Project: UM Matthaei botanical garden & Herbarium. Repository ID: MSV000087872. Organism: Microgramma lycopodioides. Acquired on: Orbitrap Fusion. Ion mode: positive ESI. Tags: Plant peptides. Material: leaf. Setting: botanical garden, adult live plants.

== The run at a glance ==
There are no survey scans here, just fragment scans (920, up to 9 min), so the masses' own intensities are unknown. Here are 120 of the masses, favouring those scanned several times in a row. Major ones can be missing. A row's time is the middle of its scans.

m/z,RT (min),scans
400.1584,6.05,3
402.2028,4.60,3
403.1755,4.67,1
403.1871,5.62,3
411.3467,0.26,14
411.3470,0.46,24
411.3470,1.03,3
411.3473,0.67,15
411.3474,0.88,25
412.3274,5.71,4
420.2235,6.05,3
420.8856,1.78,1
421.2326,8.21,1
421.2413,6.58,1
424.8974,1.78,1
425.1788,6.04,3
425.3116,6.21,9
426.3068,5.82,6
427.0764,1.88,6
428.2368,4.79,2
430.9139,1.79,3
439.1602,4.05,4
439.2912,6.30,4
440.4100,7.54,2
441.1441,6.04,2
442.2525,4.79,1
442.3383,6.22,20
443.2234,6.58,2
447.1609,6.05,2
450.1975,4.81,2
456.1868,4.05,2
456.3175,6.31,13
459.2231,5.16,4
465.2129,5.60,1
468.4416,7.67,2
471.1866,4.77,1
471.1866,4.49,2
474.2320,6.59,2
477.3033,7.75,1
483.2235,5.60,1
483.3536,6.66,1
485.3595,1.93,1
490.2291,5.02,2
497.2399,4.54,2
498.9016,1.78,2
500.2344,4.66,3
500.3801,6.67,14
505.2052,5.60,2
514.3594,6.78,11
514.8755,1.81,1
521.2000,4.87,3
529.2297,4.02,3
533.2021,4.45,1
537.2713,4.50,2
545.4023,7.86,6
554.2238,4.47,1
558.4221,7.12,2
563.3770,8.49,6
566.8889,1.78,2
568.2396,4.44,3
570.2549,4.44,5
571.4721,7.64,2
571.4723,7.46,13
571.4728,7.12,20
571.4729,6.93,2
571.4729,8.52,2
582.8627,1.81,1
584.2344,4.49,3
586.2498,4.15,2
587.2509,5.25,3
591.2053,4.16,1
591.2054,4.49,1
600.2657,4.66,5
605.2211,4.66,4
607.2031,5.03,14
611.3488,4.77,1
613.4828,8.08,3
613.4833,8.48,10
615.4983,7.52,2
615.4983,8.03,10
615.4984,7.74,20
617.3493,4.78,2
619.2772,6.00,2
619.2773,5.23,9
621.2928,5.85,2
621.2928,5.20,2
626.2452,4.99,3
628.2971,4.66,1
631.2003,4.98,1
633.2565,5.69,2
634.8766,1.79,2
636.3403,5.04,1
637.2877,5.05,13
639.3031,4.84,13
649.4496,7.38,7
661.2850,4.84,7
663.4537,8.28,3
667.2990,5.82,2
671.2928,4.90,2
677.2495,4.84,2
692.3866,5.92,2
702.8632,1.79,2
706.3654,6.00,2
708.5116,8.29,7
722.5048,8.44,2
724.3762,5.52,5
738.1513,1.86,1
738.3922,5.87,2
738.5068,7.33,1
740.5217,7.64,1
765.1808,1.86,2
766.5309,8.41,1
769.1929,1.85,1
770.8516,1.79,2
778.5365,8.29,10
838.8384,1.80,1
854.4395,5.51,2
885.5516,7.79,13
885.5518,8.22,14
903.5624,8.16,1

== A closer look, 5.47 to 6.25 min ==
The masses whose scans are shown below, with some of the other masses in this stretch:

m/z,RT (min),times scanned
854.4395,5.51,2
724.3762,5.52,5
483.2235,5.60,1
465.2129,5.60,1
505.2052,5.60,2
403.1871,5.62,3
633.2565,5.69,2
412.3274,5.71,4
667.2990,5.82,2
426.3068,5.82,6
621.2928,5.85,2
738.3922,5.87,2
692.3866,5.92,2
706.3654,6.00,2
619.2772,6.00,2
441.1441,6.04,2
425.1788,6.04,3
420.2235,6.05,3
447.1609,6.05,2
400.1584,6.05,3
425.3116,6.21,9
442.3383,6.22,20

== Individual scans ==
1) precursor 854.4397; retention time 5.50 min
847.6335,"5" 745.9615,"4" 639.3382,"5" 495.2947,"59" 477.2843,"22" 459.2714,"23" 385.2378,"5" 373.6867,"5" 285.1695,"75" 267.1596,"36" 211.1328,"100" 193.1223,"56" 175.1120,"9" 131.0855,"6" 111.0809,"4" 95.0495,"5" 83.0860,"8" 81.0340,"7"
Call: Best ion formula, uncertain: C39H68NO19+. (p = 0.68).
Peak formulas, by exact mass: 81.0340: C5H5O+; 83.0860: C6H11+; 95.0495: C6H7O+; 111.0809: C7H11O+; 131.0855: C10H11+; 175.1120: C12H15O+; 193.1223: C12H17O2+; 211.1328: C12H19O3+; 267.1596: C15H23O4+; 285.1695: C15H25O5+; 385.2378: C24H33O4+; 477.2843: C27H41O7+; 495.2947: C27H43O8+

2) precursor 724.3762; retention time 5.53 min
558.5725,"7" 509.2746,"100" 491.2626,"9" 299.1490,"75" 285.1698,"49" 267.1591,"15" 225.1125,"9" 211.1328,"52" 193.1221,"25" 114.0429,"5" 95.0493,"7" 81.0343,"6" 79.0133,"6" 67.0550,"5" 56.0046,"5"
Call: Composition C33H58NO16+; not identified further. (p = 0.94).
Peak formulas, by exact mass: 67.0550: C5H7+; 81.0343: C5H5O+; 95.0493: C6H7O+; 193.1221: C12H17O2+; 211.1328: C12H19O3+; 225.1125: C12H17O4+; 267.1591: C15H23O4+; 285.1698: C15H25O5+; 299.1490: C15H23O6+

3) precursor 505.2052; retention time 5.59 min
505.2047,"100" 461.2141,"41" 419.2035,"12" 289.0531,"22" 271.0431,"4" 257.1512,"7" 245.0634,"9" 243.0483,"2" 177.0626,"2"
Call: C24H34NaO10+; most likely C24H34O10 as [M+Na]+. No structure assigned. (p = 0.98). Likely class: Prenol lipids.
Peak formulas, by exact mass: 243.0483: C8H12NaO7+; 245.0634: C8H14NaO7+; 257.1512: C15H22NaO2+; 271.0431: C9H12NaO8+; 289.0531: C9H14NaO9+; 419.2035: C21H32NaO7+; 461.2141: C23H34NaO8+; 505.2047: precursor

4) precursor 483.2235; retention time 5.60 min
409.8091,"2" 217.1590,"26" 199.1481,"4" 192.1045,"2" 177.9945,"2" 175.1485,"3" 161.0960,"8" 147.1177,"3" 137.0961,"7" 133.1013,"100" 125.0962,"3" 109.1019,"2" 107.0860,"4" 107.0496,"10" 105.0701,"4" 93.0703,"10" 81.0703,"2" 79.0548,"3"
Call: Elutes with scan 3, and together they fit one molecule, C24H34O10, as [M+Na]+ there and [M+H]+ here. The ion is then C24H35O10+.
Peak formulas, by exact mass: 93.0703: C7H9+; 105.0701: C8H9+; 107.0496: C7H7O+; 107.0860: C8H11+; 133.1013: C10H13+; 137.0961: C9H13O+; 161.0960: C11H13O+; 199.1481: C15H19+; 217.1590: C15H21O+

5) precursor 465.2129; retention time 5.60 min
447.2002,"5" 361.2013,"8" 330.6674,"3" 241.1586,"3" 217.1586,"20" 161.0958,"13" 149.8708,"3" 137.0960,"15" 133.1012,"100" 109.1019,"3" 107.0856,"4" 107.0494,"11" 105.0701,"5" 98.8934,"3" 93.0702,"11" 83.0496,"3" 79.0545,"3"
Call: Best ion formula, uncertain: C24H33O9+. This ion alone may not settle the call. (p = 0.59).
Peak formulas, by exact mass: 93.0702: C7H9+; 105.0701: C8H9+; 107.0494: C7H7O+; 107.0856: C8H11+; 133.1012: C10H13+; 137.0960: C9H13O+; 161.0958: C11H13O+; 217.1586: C15H21O+; 361.2013: C21H29O5+; 447.2002: C24H31O8+

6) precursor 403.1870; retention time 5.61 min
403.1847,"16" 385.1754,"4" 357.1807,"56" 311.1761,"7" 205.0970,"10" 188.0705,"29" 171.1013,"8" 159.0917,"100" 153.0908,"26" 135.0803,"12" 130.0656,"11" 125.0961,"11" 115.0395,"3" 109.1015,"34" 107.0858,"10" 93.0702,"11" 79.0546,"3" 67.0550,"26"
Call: C21H27N2O6+; most likely C21H26N2O6 as [M+H]+. No structure assigned. (p = 0.95). Likely class: Carboxylic acids and derivatives.
Peak formulas, by exact mass: 67.0550: C5H7+; 93.0702: C7H9+; 107.0858: C8H11+; 109.1015: C8H13+; 125.0961: C8H13O+; 130.0656: C9H8N+; 135.0803: C9H11O+; 153.0908: C9H13O2+; 159.0917: C10H11N2+; 171.1013: C9H15O3+; 188.0705: C11H10NO2+; 205.0970: C11H13N2O2+; 311.1761: C19H23N2O2+; 357.1807: C20H25N2O4+; 385.1754: C21H25N2O5+; 403.1847: precursor

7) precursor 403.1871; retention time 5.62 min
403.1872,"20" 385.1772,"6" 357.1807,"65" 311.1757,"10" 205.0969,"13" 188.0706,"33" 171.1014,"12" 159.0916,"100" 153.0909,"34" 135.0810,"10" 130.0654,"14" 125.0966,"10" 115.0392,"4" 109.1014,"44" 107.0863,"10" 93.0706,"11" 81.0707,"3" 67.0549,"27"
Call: C21H27N2O6+; most likely C21H26N2O6 as [M+H]+. No structure assigned. (p = 0.95).
Peak formulas, by exact mass: 67.0549: C5H7+; 93.0706: C7H9+; 107.0863: C8H11+; 109.1014: C8H13+; 125.0966: C8H13O+; 130.0654: C9H8N+; 135.0810: C9H11O+; 153.0909: C9H13O2+; 159.0916: C10H11N2+; 171.1014: C9H15O3+; 188.0706: C11H10NO2+; 205.0969: C11H13N2O2+; 311.1757: C19H23N2O2+; 357.1807: C20H25N2O4+; 385.1772: C21H25N2O5+; 403.1872: precursor

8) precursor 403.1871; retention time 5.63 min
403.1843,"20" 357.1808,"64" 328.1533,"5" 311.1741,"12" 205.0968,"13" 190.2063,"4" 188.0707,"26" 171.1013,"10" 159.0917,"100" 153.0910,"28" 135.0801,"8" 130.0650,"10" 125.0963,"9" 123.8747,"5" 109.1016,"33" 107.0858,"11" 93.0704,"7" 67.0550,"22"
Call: C21H27N2O6+; most likely C21H26N2O6 as [M+H]+. No structure assigned. (p = 0.95).
Peak formulas, by exact mass: 67.0550: C5H7+; 93.0704: C7H9+; 107.0858: C8H11+; 109.1016: C8H13+; 125.0963: C8H13O+; 130.0650: C9H8N+; 135.0801: C9H11O+; 153.0910: C9H13O2+; 159.0917: C10H11N2+; 171.1013: C9H15O3+; 188.0707: C11H10NO2+; 205.0968: C11H13N2O2+; 311.1741: C19H23N2O2+; 328.1533: C19H22NO4+; 357.1808: C20H25N2O4+; 403.1843: precursor

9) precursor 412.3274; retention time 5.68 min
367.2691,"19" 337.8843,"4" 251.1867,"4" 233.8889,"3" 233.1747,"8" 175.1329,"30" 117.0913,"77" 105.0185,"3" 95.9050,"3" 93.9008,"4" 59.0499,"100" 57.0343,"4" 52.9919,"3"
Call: C20H46NO7+; most likely C20H42O7 as [M+NH4]+. No structure assigned. (p = 0.96).
Candidates for C20H42O7 [M+NH4]+, with the chance of each: CCOC(C)COC(C)COC(C)COC(C)COC(C)COC(C)CO 0.24; CCOCC(C)OCC(C)OCC(C)OCC(C)OCC(C)OCC(C)O 0.20; other 0.56
Peak formulas, by exact mass: 57.0343: C3H5O+; 59.0499: C3H7O+; 117.0913: C6H13O2+; 175.1329: C9H19O3+; 251.1867: C12H27O5+; 367.2691: C18H39O7+

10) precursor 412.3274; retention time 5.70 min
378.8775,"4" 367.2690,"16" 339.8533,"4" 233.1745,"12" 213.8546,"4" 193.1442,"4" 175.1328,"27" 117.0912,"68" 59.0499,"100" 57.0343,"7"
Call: C20H46NO7+; most likely C20H42O7 as [M+NH4]+. No structure assigned. (p = 0.97). Likely class: Organooxygen compounds.
Candidates for C20H42O7 [M+NH4]+, with the chance of each: CCOC(C)COC(C)COC(C)COC(C)COC(C)COC(C)CO 0.24; CCOCC(C)OCC(C)OCC(C)OCC(C)OCC(C)OCC(C)O 0.20; other 0.56
Peak formulas, by exact mass: 57.0343: C3H5O+; 59.0499: C3H7O+; 117.0912: C6H13O2+; 175.1328: C9H19O3+; 193.1442: C9H21O4+; 367.2690: C18H39O7+

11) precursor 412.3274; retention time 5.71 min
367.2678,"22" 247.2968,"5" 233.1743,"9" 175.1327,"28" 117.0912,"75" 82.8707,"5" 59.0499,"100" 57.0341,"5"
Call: C20H46NO7+; most likely C20H42O7 as [M+NH4]+. No structure assigned. (p = 0.97). Likely class: Organooxygen compounds.
Candidates for C20H42O7 [M+NH4]+, with the chance of each: CCOC(C)COC(C)COC(C)COC(C)COC(C)COC(C)CO 0.24; CCOCC(C)OCC(C)OCC(C)OCC(C)OCC(C)OCC(C)O 0.20; other 0.56
Peak formulas, by exact mass: 57.0341: C3H5O+; 59.0499: C3H7O+; 117.0912: C6H13O2+; 175.1327: C9H19O3+; 367.2678: C18H39O7+

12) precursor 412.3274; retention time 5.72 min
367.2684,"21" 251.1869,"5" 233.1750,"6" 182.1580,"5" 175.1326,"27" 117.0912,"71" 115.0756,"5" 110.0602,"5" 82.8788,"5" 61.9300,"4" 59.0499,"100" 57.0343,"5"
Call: C20H46NO7+; most likely C20H42O7 as [M+NH4]+. No structure assigned. (p = 0.97). Likely class: Organooxygen compounds.
Candidates for C20H42O7 [M+NH4]+, with the chance of each: CCOC(C)COC(C)COC(C)COC(C)COC(C)COC(C)CO 0.24; CCOCC(C)OCC(C)OCC(C)OCC(C)OCC(C)OCC(C)O 0.20; other 0.56
Peak formulas, by exact mass: 57.0343: C3H5O+; 59.0499: C3H7O+; 115.0756: C6H11O2+; 117.0912: C6H13O2+; 175.1326: C9H19O3+; 367.2684: C18H39O7+

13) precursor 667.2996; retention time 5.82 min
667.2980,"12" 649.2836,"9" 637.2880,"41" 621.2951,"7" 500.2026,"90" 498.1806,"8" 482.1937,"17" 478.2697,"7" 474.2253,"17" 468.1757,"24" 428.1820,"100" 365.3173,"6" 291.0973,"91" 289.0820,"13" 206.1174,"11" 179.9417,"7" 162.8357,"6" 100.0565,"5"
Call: Mass differences fit CH2O to 637.2880. Tentative formulas, best first: C37H44N2NaO8+ 0.21.

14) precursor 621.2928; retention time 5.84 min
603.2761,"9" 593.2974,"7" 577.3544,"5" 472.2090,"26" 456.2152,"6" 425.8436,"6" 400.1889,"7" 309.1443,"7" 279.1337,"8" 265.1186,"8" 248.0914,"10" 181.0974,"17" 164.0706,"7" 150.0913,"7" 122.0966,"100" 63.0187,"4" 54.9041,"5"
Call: Fragments with one fitting formula: 122.0966 C8H12N+. Tentative formulas, best first: C36H40F3N2O4+ 0.47.

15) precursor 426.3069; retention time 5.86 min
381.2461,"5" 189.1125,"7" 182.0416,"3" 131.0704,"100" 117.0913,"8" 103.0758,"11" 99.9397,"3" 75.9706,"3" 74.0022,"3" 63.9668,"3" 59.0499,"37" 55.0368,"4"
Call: Best ion formula, uncertain: C20H44NO8+. (p = 0.67).
Peak formulas, by exact mass: 59.0499: C3H7O+; 103.0758: C5H11O2+; 117.0913: C6H13O2+; 131.0704: C6H11O3+; 189.1125: C9H17O4+

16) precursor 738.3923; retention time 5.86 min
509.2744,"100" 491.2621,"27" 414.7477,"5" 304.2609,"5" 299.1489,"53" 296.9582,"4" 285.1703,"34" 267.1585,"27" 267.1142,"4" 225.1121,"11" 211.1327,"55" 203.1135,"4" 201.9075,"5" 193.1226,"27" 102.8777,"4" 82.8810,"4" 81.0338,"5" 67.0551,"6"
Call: Best ion formula, uncertain: C34H60NO16+. (p = 0.64).
Peak formulas, by exact mass: 67.0551: C5H7+; 81.0338: C5H5O+; 193.1226: C12H17O2+; 211.1327: C12H19O3+; 225.1121: C12H17O4+; 267.1585: C15H23O4+; 285.1703: C15H25O5+; 299.1489: C15H23O6+

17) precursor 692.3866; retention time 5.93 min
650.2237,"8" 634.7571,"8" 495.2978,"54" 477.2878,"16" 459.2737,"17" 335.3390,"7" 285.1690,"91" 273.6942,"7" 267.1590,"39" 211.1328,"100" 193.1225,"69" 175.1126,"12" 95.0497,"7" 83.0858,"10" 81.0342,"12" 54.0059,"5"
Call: Composition C33H58NO14+; not identified further. (p = 0.98).
Peak formulas, by exact mass: 81.0342: C5H5O+; 83.0858: C6H11+; 95.0497: C6H7O+; 175.1126: C12H15O+; 193.1225: C12H17O2+; 211.1328: C12H19O3+; 267.1590: C15H23O4+; 285.1690: C15H25O5+

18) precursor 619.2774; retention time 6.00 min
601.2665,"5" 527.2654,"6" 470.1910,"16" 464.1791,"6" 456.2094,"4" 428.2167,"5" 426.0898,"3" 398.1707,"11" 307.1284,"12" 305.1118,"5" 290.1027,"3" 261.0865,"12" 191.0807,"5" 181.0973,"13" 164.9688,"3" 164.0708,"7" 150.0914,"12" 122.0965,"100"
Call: C33H39N4O8+; most likely C33H38N4O8 as [M+H]+. No structure assigned. (p = 0.75).
Peak formulas, by exact mass: 122.0965: C8H12N+; 150.0914: C9H12NO+; 164.0708: C9H10NO2+; 181.0973: C9H13N2O2+; 261.0865: C13H13N2O4+; 307.1284: C15H19N2O5+; 398.1707: C21H24N3O5+; 428.2167: C23H30N3O5+; 456.2094: C31H26N3O+; 470.1910: C24H28N3O7+; 601.2665: C33H37N4O7+

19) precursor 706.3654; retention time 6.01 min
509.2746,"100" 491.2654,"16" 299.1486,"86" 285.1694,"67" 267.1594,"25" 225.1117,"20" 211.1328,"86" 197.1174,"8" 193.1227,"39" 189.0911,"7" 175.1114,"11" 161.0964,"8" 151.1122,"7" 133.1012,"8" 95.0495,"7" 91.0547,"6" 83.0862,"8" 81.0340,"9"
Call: A weak lead: MGDG 24:5;O5, C33H52O15, [M+NH4]+. (p = 0.65).
Peak formulas, by exact mass: 81.0340: C5H5O+; 83.0862: C6H11+; 91.0547: C7H7+; 95.0495: C6H7O+; 133.1012: C10H13+; 151.1122: C10H15O+; 161.0964: C11H13O+; 175.1114: C12H15O+; 189.0911: C12H13O2+; 193.1227: C12H17O2+; 197.1174: C11H17O3+; 211.1328: C12H19O3+; 225.1117: C12H17O4+; 267.1594: C15H23O4+; 285.1694: C15H25O5+; 299.1486: C15H23O6+; 509.2746: C27H41O9+

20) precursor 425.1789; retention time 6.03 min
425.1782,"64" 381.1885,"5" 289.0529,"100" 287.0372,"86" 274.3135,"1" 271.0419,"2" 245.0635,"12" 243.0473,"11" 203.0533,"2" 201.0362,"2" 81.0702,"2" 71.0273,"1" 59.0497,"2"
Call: C19H30NaO9+; most likely C19H30O9 as [M+Na]+. No structure assigned. (p = 0.98).
Candidates for C19H30O9 [M+Na]+, with the chance of each: C=CC(C)(CCC=C(C)C)OC1OC(COC(=O)CC(=O)O)C(O)C(O)C1O 0.49; CC(C)=CCCC(C)=CCOC1OC(COC(=O)CC(=O)O)C(O)C(O)C1O 0.18; other 0.33
Peak formulas, by exact mass: 243.0473: C8H12NaO7+; 245.0635: C8H14NaO7+; 287.0372: C9H12NaO9+; 289.0529: C9H14NaO9+; 381.1885: C18H30NaO7+; 425.1782: precursor

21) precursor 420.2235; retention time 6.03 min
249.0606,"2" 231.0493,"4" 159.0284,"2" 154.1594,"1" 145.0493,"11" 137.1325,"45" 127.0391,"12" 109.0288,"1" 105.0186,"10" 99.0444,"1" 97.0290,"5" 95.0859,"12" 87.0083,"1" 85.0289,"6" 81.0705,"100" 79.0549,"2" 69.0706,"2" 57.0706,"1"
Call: Appears at about the same time as scan 20, and together they fit one molecule, C19H30O9, as [M+Na]+ there and [M+NH4]+ here. The ion is then C19H34NO9+.
Candidates for C19H30O9 [M+NH4]+, with the chance of each: C=CC(C)(CCC=C(C)C)OC1OC(COC(=O)CC(=O)O)C(O)C(O)C1O 0.44; CC(C)=CCCC(C)=CCOC1OC(COC(=O)CC(=O)O)C(O)C(O)C1O 0.33; other 0.23
Peak formulas, by exact mass: 81.0705: C6H9+; 85.0289: C4H5O2+; 95.0859: C7H11+; 97.0290: C5H5O2+; 105.0186: C3H5O4+; 127.0391: C6H7O3+; 137.1325: C10H17+; 145.0493: C6H9O4+; 231.0493: C9H11O7+

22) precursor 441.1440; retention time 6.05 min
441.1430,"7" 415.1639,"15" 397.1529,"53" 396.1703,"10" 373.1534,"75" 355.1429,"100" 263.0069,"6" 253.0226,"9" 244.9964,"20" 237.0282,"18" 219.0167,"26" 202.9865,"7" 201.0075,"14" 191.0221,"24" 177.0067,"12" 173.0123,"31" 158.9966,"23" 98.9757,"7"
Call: Mass differences fit C3H2O3 to 355.1429. Tentative formulas, best first: C18H25N4O7S+ 0.14.

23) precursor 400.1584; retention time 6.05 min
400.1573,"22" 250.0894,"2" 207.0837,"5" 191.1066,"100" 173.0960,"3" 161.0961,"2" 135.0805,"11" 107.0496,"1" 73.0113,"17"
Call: Best ion formula, uncertain: C22H26NO4S+. (p = 0.79). Likely class: Benzene and substituted derivatives.
Peak formulas, by exact mass: 73.0113: C3H5S+; 135.0805: C9H11O+; 191.1066: C12H15O2+; 207.0837: C12H15OS+; 400.1573: precursor

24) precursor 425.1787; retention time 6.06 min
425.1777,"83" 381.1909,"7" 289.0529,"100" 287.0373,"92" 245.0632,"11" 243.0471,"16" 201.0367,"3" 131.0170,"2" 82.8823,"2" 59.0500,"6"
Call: C19H30NaO9+; most likely C19H30O9 as [M+Na]+. No structure assigned. (p = 0.98).
Candidates for C19H30O9 [M+Na]+, with the chance of each: C=CC(C)(CCC=C(C)C)OC1OC(COC(=O)CC(=O)O)C(O)C(O)C1O 0.49; CC(C)=CCCC(C)=CCOC1OC(COC(=O)CC(=O)O)C(O)C(O)C1O 0.18; other 0.33
Peak formulas, by exact mass: 59.0500: C3H7O+; 243.0471: C8H12NaO7+; 245.0632: C8H14NaO7+; 287.0373: C9H12NaO9+; 289.0529: C9H14NaO9+; 425.1777: precursor

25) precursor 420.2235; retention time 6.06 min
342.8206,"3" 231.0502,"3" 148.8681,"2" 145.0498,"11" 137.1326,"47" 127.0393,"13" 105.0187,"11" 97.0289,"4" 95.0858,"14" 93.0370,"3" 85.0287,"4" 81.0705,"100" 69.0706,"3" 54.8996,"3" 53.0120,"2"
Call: Elutes with scan 20, and the two masses fit one molecule, C19H30O9, as [M+Na]+ there and [M+NH4]+ here. So this ion is probably C19H34NO9+.
Candidates for C19H30O9 [M+NH4]+, with the chance of each: C=CC(C)(CCC=C(C)C)OC1OC(COC(=O)CC(=O)O)C(O)C(O)C1O 0.44; CC(C)=CCCC(C)=CCOC1OC(COC(=O)CC(=O)O)C(O)C(O)C1O 0.33; other 0.23
Peak formulas, by exact mass: 81.0705: C6H9+; 85.0287: C4H5O2+; 95.0858: C7H11+; 105.0187: C3H5O4+; 127.0393: C6H7O3+; 137.1326: C10H17+; 145.0498: C6H9O4+

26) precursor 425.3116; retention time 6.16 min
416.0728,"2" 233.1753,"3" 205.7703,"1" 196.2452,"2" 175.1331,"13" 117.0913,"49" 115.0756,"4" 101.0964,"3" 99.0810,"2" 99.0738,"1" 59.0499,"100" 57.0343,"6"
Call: Neutral formula C21H44O8 ([M+H]+); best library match PPG (7), SMILES CC(O)COC(C)COC(C)COC(C)COC(C)COC(C)COC(C)CO. Class: Organooxygen compounds.
Peak formulas, by exact mass: 57.0343: C3H5O+; 59.0499: C3H7O+; 99.0810: C6H11O+; 115.0756: C6H11O2+; 117.0913: C6H13O2+; 175.1331: C9H19O3+; 233.1753: C12H25O4+

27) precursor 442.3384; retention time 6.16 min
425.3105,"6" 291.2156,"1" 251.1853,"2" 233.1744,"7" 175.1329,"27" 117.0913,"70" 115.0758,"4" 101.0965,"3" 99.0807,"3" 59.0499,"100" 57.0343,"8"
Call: Comes out with scan 26, and together they fit one molecule, C21H44O8, as [M+H]+ there and [M+NH4]+ here. [M+NH4]+ of C21H44O8, probably PPG (7), CC(O)COC(C)COC(C)COC(C)COC(C)COC(C)COC(C)CO. (p = 0.86). Likely class: Organooxygen compounds.
Candidates for C21H44O8 [M+NH4]+, with the chance of each: PPG (7), CC(O)COC(C)COC(C)COC(C)COC(C)COC(C)COC(C)CO 0.86; CC(O)COCC(C)OCC(C)OCC(C)OCC(C)OCC(C)OCC(C)O 0.03; other 0.11
Peak formulas, by exact mass: 57.0343: C3H5O+; 59.0499: C3H7O+; 117.0913: C6H13O2+; 175.1329: C9H19O3+; 233.1744: C12H25O4+; 425.3105: C21H45O8+

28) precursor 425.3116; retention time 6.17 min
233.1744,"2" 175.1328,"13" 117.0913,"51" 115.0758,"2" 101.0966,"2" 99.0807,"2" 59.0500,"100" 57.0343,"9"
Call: Level 2: PPG (7) | C21H44O8 | [M+H]+ | CC(O)COC(C)COC(C)COC(C)COC(C)COC(C)COC(C)CO.
Peak formulas, by exact mass: 57.0343: C3H5O+; 59.0500: C3H7O+; 99.0807: C6H11O+; 115.0758: C6H11O2+; 117.0913: C6H13O2+; 175.1328: C9H19O3+; 233.1744: C12H25O4+

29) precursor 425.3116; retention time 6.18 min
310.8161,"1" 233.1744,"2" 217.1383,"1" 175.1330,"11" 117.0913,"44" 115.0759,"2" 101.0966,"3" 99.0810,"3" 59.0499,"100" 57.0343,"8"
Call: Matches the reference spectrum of PPG (7). Formula C21H44O8, ion [M+H]+, structure CC(COC(C)CO)OCC(C)OCC(C)OCC(C)OCC(C)OCC(C)O.
Peak formulas, by exact mass: 57.0343: C3H5O+; 59.0499: C3H7O+; 99.0810: C6H11O+; 115.0759: C6H11O2+; 117.0913: C6H13O2+; 175.1330: C9H19O3+; 233.1744: C12H25O4+

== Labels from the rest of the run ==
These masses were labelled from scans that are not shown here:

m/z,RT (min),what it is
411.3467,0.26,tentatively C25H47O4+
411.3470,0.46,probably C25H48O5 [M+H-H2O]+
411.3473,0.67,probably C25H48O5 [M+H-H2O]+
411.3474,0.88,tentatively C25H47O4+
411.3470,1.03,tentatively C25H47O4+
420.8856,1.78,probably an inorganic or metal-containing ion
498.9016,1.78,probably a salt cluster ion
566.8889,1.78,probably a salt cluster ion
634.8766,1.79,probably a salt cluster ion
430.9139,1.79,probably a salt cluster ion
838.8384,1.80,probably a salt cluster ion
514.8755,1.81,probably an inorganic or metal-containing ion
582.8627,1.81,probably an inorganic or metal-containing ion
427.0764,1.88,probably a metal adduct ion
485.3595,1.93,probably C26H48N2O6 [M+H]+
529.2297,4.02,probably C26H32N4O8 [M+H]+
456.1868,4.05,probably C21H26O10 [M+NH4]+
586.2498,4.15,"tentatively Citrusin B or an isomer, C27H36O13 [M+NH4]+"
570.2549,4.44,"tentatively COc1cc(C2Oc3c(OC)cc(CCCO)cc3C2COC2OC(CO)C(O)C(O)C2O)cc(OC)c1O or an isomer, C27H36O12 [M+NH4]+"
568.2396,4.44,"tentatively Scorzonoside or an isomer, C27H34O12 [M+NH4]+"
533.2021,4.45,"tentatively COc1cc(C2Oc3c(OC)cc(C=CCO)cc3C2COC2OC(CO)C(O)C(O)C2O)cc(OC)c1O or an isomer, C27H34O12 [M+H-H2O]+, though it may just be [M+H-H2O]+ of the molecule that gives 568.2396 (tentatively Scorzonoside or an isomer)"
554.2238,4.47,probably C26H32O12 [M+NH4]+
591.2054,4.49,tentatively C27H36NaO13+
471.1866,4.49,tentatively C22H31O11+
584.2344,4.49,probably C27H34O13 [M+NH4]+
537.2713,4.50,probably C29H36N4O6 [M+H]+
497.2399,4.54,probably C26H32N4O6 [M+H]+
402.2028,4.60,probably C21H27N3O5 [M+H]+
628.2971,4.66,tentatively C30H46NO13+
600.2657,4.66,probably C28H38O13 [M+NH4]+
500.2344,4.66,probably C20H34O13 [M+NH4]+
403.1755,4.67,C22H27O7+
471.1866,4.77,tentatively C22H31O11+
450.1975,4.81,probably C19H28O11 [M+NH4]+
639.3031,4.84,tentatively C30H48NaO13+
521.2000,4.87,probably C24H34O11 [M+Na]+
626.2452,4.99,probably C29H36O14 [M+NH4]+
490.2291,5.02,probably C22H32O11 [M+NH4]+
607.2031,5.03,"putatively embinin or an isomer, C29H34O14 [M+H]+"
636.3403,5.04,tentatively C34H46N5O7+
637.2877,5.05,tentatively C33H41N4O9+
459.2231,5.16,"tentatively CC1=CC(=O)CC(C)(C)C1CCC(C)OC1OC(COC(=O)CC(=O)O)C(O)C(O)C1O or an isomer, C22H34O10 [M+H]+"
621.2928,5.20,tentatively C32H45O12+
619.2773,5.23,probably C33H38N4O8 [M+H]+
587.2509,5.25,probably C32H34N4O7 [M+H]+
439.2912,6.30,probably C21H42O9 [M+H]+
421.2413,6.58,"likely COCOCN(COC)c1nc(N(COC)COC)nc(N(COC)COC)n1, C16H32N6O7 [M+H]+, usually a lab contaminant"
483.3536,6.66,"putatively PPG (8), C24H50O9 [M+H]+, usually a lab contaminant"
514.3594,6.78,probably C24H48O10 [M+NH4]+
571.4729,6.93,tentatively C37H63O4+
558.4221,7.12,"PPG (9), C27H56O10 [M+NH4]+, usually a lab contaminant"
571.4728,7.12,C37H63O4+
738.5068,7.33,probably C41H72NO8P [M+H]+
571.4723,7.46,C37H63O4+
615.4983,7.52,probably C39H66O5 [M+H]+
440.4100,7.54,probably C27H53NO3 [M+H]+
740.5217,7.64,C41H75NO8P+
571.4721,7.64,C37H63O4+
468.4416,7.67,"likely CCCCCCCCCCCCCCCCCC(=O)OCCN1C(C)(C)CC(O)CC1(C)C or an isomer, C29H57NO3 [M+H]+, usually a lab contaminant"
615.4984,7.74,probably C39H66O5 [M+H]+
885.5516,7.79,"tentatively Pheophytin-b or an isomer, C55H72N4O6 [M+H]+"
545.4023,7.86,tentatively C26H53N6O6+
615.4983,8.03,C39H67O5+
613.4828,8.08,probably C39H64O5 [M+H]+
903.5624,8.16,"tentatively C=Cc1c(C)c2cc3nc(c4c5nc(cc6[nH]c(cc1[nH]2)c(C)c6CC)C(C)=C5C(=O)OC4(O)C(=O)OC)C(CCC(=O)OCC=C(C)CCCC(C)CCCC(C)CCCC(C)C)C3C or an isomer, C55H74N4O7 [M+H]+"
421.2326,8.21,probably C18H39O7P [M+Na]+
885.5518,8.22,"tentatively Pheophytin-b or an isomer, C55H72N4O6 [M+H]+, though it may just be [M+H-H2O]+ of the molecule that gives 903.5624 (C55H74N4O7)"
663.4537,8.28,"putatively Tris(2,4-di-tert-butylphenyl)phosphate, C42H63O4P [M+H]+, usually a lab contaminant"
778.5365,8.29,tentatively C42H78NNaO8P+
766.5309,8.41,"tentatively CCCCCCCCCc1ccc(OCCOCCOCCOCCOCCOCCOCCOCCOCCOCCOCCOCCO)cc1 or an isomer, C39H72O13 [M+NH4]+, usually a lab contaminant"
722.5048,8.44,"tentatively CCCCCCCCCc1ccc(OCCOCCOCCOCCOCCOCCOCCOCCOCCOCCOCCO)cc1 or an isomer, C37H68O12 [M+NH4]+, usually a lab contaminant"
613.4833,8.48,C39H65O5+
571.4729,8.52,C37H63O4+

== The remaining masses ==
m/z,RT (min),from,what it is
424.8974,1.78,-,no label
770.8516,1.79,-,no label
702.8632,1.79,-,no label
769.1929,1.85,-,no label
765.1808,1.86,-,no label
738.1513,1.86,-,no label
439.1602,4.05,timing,probably [M+H]+ of the molecule that gives 456.1868 (C21H26O10)
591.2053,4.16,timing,probably [M+Na]+ of the molecule that gives 586.2498 (tentatively Citrusin B or an isomer)
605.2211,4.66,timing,probably [M+Na]+ of the molecule that gives 600.2657 (C28H38O13)
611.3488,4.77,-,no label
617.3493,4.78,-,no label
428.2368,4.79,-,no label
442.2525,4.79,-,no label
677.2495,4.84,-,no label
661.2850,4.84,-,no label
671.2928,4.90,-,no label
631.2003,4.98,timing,probably [M+Na]+ of the molecule that gives 626.2452 (C29H36O14)
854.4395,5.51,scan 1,tentatively C39H68NO19+
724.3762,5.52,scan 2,C33H58NO16+
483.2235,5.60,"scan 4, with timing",probably [M+H]+ of the molecule that gives 505.2052 (C24H34O10)
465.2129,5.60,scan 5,tentatively C24H33O9+
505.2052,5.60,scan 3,probably C24H34O10 [M+Na]+
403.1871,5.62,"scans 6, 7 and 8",probably C21H26N2O6 [M+H]+
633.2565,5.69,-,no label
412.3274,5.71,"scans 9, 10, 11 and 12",probably C20H42O7 [M+NH4]+
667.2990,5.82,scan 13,no label
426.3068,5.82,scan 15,tentatively C20H44NO8+
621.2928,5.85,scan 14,no label
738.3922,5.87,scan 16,tentatively C34H60NO16+
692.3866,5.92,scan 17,C33H58NO14+
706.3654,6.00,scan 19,"tentatively MGDG 24:5;O5, C33H52O15 [M+NH4]+"
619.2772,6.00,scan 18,probably C33H38N4O8 [M+H]+
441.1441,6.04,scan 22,no label
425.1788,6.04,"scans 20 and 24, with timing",probably [M+Na]+ of the molecule that gives 420.2235 (C19H30O9)
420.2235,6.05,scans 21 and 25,probably C19H30O9 [M+NH4]+
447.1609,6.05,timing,probably [M+2Na-H]+ of the molecule that gives 420.2235 (C19H30O9)
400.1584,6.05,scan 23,tentatively C22H26NO4S+
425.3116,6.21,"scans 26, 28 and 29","putatively PPG (7), C21H44O8 [M+H]+, usually a lab contaminant"
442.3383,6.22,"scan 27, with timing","probably [M+NH4]+ of the molecule that gives 425.3116 (putatively PPG (7)), usually a lab contaminant"
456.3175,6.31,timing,probably [M+NH4]+ of the molecule that gives 439.2912 (C21H42O9)
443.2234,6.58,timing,"probably [M+Na]+ of the molecule that gives 421.2413 (likely COCOCN(COC)c1nc(N(COC)COC)nc(N(COC)COC)n1), usually a lab contaminant"
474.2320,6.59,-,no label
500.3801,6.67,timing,"probably [M+NH4]+ of the molecule that gives 483.3536 (putatively PPG (8)), usually a lab contaminant"
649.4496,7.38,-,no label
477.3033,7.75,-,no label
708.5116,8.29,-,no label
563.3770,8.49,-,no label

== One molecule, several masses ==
- At 4.05 min, 2 masses probably come from one molecule, C21H26O10: 456.1868 [M+NH4]+ and 439.1602 [M+H]+.
- At 4.15 min, 2 masses probably come from one molecule, tentatively Citrusin B or an isomer (C27H36O13): 586.2498 [M+NH4]+ and 591.2053 [M+Na]+.
- At 4.66 min, 2 masses probably come from one molecule, C28H38O13: 600.2657 [M+NH4]+ and 605.2211 [M+Na]+.
- At 4.99 min, 2 masses probably come from one molecule, C29H36O14: 626.2452 [M+NH4]+ and 631.2003 [M+Na]+.
- At 5.60 min, 2 masses probably come from one molecule, C24H34O10: 505.2052 [M+Na]+ and 483.2235 [M+H]+.
- At 6.05 min, 3 masses probably come from one molecule, C19H30O9: 420.2235 [M+NH4]+, 425.1788 [M+Na]+ and 447.1609 [M+2Na-H]+.
- At 6.21 min, 2 masses probably come from one molecule, putatively PPG (7) (C21H44O8), usually a lab contaminant: 425.3116 [M+H]+ and 442.3383 [M+NH4]+.
- At 6.30 min, 2 masses probably come from one molecule, C21H42O9: 439.2912 [M+H]+ and 456.3175 [M+NH4]+.
- At 6.58 min, 2 masses probably come from one molecule, likely COCOCN(COC)c1nc(N(COC)COC)nc(N(COC)COC)n1 (C16H32N6O7), usually a lab contaminant: 421.2413 [M+H]+ and 443.2234 [M+Na]+.
- At 6.66 min, 2 masses probably come from one molecule, putatively PPG (8) (C24H50O9), usually a lab contaminant: 483.3536 [M+H]+ and 500.3801 [M+NH4]+.